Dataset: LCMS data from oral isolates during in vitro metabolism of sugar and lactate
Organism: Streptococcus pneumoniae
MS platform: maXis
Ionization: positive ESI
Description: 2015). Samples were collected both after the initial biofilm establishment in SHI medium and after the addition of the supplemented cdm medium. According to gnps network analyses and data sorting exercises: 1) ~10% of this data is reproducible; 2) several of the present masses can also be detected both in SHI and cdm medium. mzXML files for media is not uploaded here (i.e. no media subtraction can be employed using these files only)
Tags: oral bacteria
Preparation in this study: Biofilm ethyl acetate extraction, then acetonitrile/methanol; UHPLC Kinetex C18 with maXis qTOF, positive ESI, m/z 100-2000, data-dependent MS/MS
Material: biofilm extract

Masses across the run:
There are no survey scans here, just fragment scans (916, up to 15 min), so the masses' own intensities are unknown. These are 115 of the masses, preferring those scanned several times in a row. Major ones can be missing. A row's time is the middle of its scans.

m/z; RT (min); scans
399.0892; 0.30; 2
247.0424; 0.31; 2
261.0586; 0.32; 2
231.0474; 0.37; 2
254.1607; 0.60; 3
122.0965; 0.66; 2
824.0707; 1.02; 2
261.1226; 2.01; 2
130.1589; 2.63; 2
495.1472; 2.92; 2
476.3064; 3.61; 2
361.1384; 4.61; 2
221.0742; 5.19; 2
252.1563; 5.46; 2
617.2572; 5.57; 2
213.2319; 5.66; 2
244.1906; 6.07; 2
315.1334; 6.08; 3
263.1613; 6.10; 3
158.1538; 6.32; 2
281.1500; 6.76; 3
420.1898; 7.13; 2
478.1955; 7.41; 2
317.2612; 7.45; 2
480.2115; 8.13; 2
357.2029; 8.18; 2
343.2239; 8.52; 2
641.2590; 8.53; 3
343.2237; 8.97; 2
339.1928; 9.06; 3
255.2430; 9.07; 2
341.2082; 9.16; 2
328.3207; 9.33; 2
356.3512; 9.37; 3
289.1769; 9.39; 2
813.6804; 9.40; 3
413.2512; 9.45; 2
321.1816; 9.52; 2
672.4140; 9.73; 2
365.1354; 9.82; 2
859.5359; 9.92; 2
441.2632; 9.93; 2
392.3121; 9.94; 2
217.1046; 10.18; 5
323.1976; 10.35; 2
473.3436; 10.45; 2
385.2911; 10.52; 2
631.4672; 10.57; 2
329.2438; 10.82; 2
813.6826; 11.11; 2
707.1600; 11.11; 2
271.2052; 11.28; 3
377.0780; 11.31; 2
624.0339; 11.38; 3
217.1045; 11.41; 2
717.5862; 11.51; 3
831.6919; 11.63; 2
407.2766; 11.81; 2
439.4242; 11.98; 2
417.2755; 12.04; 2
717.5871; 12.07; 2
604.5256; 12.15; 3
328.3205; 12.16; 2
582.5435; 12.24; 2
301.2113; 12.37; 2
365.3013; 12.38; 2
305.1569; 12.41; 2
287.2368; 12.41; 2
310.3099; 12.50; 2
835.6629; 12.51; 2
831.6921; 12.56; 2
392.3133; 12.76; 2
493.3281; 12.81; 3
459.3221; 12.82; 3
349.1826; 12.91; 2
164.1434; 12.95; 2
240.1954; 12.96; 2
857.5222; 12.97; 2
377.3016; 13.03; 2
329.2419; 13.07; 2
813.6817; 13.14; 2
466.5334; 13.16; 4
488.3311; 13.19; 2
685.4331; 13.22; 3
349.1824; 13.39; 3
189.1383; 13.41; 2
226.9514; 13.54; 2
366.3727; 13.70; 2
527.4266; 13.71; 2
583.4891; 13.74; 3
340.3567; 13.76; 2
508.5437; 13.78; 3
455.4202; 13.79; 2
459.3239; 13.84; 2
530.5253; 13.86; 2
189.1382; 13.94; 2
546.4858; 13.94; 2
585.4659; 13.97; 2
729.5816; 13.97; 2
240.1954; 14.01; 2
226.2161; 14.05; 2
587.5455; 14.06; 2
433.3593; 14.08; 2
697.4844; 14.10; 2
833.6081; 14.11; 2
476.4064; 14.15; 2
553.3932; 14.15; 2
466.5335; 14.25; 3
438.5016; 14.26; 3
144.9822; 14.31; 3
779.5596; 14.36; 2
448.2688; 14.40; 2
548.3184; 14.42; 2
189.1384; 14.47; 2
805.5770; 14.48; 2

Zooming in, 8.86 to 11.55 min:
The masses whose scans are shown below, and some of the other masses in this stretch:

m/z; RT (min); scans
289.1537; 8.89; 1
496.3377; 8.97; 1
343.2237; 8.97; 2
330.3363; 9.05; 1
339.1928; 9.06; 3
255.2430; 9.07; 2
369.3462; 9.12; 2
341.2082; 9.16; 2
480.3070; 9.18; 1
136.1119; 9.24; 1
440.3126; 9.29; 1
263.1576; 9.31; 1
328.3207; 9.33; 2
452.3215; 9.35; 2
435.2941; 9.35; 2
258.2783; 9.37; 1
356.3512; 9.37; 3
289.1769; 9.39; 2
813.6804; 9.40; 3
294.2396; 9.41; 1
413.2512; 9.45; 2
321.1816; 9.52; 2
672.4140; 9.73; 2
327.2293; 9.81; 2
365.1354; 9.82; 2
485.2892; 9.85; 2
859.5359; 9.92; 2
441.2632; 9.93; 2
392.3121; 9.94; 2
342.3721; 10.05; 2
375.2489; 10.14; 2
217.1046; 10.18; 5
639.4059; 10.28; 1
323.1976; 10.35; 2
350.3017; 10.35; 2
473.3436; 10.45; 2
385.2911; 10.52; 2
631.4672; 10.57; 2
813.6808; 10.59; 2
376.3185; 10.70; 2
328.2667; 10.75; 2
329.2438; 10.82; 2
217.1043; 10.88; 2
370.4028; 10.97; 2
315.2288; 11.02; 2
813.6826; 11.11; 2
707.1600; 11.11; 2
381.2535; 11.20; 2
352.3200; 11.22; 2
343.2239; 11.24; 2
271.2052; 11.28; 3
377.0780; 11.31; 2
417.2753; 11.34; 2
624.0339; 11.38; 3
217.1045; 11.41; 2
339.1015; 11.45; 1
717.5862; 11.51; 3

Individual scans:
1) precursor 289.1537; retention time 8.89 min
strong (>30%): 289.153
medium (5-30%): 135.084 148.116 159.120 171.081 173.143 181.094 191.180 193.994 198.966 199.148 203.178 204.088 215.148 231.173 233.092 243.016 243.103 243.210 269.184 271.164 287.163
Ion formula probably C12H27NaO4P+. A better scan would help confirm this.

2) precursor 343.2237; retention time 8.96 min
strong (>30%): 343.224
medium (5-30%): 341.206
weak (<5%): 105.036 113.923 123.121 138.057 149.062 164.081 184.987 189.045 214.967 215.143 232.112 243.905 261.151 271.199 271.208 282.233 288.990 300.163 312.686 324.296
Ion formula probably C20H32NaO3+. Another ion of the same compound would help confirm this.

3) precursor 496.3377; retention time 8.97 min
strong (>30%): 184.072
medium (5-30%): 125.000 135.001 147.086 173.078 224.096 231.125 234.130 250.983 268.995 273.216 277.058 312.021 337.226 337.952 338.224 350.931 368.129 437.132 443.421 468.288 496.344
The ion is C24H51NO7P+. A better scan would help confirm this.

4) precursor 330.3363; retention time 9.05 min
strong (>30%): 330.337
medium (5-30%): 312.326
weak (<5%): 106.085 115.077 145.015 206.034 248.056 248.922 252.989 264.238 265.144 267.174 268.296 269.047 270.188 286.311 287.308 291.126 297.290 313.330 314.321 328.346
Ion formula probably C20H44NO2+.
Peak formulas, by exact mass:
106.085: C4H12NO2+
286.311: C18H40NO+ (C2H4O lost)
312.326: C20H42NO+ (H2O lost)
330.337: precursor

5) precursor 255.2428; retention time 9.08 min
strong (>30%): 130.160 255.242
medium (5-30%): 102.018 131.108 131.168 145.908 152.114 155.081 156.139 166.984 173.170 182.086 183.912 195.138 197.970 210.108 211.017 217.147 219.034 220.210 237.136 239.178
Small ions: 130.160 C8H20N+.

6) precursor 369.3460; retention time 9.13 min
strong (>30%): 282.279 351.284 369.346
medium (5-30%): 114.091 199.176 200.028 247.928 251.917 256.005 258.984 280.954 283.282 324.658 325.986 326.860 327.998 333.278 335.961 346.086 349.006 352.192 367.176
Ion formula probably C22H45N2O2+. A better scan would help confirm this. Much of the strong signal is not assigned to this ion.

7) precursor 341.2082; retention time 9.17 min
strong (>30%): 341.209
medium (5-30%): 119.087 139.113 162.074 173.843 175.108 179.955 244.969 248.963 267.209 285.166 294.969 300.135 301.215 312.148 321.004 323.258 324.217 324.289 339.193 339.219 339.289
Ion formula probably C22H29O3+. A better scan would help confirm this.

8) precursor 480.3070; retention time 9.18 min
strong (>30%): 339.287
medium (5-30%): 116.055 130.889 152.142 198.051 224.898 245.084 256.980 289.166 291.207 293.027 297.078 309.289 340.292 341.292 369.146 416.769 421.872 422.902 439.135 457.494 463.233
Ion formula probably C23H47NO7P+. Class: Glycerophospholipids.
Peak formulas, by exact mass:
152.142: C10H18N+
198.051: C5H13NO5P+
291.207: C15H32O3P+
339.287: C21H39O3+

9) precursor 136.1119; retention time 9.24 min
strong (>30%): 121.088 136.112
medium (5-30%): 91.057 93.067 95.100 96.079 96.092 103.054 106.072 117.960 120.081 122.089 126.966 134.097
The ion is C9H14N+.

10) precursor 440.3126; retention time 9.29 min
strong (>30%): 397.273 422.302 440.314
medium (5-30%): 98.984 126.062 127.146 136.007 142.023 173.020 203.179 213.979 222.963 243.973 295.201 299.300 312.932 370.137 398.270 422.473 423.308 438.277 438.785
Neutral losses: H2O to 422.302. Formula candidates: C21H47NO6P+, score 0.62. If right, neutral C21H46NO6P, [M+H]+. Assuming C21H47NO6P+: peaks explained: 422.302 C21H45NO5P+, 398.270 C18H41NO6P+, 397.273 C19H42O6P+, 295.201 C14H32O4P+, 203.179 C15H23+, 173.020 C3H10O6P+, 98.984 H4O4P+.

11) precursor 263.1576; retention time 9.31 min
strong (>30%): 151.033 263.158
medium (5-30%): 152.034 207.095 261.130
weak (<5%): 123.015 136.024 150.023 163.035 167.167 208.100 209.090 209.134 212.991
Ion C15H23N2S+, likely [M+H]+ of C15H22N2S; structure open. Class: Benzothiazoles.
Peak formulas, by exact mass:
151.033: C7H7N2S+
207.095: C11H15N2S+ (C4H8 lost)
209.134: C13H21S+ (C2H2N2 lost)
263.158: precursor
Possible structures for C15H22N2S [M+H]+ (probability):
N,N-dibutyl-1,3-benzothiazol-2-amine, CCCCN(CCCC)c1nc2ccccc2s1 0.51
N,N-bis(2-methylpropyl)-1,3-benzothiazol-2-amine, CC(C)CN(CC(C)C)c1nc2ccccc2s1 0.04
other 0.45

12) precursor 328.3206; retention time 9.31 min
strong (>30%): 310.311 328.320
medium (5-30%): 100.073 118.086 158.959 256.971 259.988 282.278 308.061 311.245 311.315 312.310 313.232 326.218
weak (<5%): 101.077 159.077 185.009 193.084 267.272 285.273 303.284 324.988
Ion C20H42NO2+, likely [M+H]+ of C20H41NO2; structure open.
Peak formulas, by exact mass:
118.086: C5H12NO2+
282.278: C18H36NO+ (C2H6O lost)
310.311: C20H40NO+ (H2O lost)
328.320: precursor

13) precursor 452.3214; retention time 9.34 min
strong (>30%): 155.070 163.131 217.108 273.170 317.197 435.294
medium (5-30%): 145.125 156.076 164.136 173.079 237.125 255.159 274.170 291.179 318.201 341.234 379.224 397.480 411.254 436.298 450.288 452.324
Ion formula probably C22H46NO8+. Another ion of the same compound would help confirm this.
Peak formulas, by exact mass:
155.070: C8H11O3+
163.131: C8H19O3+
173.079: C8H13O4+
217.108: C10H17O5+
237.125: C17H17O+
291.179: C14H27O6+
341.234: C19H33O5+
435.294: C22H43O8+ (NH3 lost)
452.324: precursor

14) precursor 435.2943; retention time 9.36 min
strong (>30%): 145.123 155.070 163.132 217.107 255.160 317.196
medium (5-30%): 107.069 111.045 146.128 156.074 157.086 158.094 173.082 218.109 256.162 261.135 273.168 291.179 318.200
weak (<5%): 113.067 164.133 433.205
Formula C22H42O8, ion [M+H]+. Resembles Bis[2-(2-butoxyethoxy)ethyl] hexandioate (CCCCOCCOCCOC(=O)CCCCC(=O)OCCOCCOCCCC) but not peak for peak; possibly an isomer.
Peak formulas, by exact mass:
107.069: C4H11O3+
111.045: C6H7O2+
145.123: C8H17O2+
155.070: C8H11O3+
157.086: C8H13O3+
163.132: C8H19O3+
173.082: C8H13O4+
217.107: C10H17O5+
261.135: C12H21O6+
273.168: C14H25O5+
317.196: C16H29O6+

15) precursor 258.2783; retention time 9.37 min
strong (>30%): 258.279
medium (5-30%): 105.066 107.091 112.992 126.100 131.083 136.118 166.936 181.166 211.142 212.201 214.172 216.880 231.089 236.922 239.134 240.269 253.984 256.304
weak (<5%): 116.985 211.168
Ion formula probably C16H36NO+. A better scan would help confirm this.

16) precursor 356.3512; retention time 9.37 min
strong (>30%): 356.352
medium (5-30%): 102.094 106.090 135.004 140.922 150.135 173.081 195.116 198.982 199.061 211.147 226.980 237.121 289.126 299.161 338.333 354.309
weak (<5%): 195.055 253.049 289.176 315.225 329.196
Ion formula probably C22H46NO2+. A better scan would help confirm this.

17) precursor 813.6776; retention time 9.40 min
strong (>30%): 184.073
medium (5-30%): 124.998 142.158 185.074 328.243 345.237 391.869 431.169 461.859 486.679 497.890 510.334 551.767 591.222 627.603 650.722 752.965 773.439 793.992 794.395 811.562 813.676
A weak lead: SM 42:2;O2, C47H93N2O6P, [M+H]+. A better scan would help confirm this.
Peak formulas, by exact mass:
142.158: C9H20N+
184.073: C5H15NO4P+
650.722: C44H92NO+
813.676: precursor

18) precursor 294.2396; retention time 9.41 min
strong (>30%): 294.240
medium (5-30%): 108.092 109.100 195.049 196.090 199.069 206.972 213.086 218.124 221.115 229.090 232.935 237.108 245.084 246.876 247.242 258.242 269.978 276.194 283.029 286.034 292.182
Ion formula probably C16H33NNaO2+. Another ion of the same compound would help confirm this.

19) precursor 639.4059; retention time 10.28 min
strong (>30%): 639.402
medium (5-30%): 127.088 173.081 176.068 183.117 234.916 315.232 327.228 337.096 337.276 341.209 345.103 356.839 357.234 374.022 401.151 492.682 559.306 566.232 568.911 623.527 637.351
Ion formula probably C33H60NaO10+. Another ion of the same compound would help confirm this.

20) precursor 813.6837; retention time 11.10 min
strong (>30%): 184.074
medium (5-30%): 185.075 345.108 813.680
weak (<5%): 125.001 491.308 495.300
Lipid: SM 42:2;O2 (C47H93N2O6P, [M+H]+).
Peak formulas, by exact mass:
125.001: C2H6O4P+
813.680: precursor

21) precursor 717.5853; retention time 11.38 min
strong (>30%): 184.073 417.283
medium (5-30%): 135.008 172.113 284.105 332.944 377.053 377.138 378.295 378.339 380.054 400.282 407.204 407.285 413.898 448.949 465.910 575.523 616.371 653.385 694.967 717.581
A weak lead: SM 35:1;O2, C40H81N2O6P, [M+H]+. A better scan would help confirm this.
Peak formulas, by exact mass:
172.113: C12H14N+
400.282: C18H43NO6P+
417.283: C21H42N2O4P+
717.581: precursor

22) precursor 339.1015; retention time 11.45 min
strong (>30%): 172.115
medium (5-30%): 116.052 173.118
Formula candidates: C15H19N2O5S+, score 0.27.

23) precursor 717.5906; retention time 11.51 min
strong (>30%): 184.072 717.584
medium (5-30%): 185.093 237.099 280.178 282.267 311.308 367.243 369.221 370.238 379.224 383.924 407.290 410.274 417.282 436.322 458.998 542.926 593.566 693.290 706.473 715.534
Lipid: SM 35:1;O2 (C40H81N2O6P, [M+H]+).
Peak formulas, by exact mass:
184.072: C5H15NO4P+
311.308: C19H39N2O+
407.290: C21H44O5P+
436.322: C22H47NO5P+
717.584: precursor

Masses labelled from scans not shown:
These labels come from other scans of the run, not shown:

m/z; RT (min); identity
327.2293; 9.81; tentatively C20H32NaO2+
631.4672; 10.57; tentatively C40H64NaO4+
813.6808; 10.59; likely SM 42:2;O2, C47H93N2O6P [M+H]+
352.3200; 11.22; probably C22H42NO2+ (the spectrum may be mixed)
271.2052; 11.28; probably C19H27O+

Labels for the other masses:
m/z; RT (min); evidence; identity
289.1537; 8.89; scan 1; tentatively C12H27NaO4P+
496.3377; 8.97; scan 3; probably C24H51NO7P+
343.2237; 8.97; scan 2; tentatively C20H32NaO3+
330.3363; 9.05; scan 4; tentatively C20H44NO2+
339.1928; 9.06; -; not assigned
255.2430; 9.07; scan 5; not assigned
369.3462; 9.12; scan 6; tentatively C22H45N2O2+ (the spectrum may be mixed)
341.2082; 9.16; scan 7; tentatively C22H29O3+
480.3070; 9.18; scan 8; tentatively C23H47NO7P+
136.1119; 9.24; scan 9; probably C9H14N+
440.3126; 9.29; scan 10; not assigned
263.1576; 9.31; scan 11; probably C15H22N2S [M+H]+
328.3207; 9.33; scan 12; probably C20H41NO2 [M+H]+
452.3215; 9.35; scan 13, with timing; probably [M+NH4]+ of the molecule that gives 435.2941 (tentatively Bis[2-(2-butoxyethoxy)ethyl] hexandioate or an isomer), usually a lab contaminant
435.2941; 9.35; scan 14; tentatively Bis[2-(2-butoxyethoxy)ethyl] hexandioate or an isomer, C22H42O8 [M+H]+, usually a lab contaminant
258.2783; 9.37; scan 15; tentatively C16H36NO+
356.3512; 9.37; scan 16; tentatively C22H46NO2+
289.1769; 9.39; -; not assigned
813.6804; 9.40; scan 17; tentatively SM 42:2;O2, C47H93N2O6P [M+H]+
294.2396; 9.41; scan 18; tentatively C16H33NNaO2+
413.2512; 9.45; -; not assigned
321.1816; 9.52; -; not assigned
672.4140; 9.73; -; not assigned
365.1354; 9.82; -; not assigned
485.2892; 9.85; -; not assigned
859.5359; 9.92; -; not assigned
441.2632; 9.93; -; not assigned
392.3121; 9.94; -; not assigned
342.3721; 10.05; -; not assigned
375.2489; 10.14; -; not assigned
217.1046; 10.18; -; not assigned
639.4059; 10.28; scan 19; tentatively C33H60NaO10+
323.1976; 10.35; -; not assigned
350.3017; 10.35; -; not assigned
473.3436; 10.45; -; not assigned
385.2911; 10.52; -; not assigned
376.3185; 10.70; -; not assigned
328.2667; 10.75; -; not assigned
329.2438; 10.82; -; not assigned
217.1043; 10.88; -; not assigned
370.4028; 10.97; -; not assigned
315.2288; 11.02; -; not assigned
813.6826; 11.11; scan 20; SM 42:2;O2, C47H93N2O6P [M+H]+
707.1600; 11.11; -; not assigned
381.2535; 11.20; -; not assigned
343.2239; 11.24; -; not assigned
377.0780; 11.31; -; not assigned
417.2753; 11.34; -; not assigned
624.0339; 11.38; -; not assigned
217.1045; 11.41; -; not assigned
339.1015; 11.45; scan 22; not assigned
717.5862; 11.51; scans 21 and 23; SM 35:1;O2, C40H81N2O6P [M+H]+

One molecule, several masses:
- At 9.35 min, 2 masses probably come from one molecule, tentatively Bis[2-(2-butoxyethoxy)ethyl] hexandioate or an isomer (C22H42O8), usually a lab contaminant: 435.2941 [M+H]+ and 452.3215 [M+NH4]+.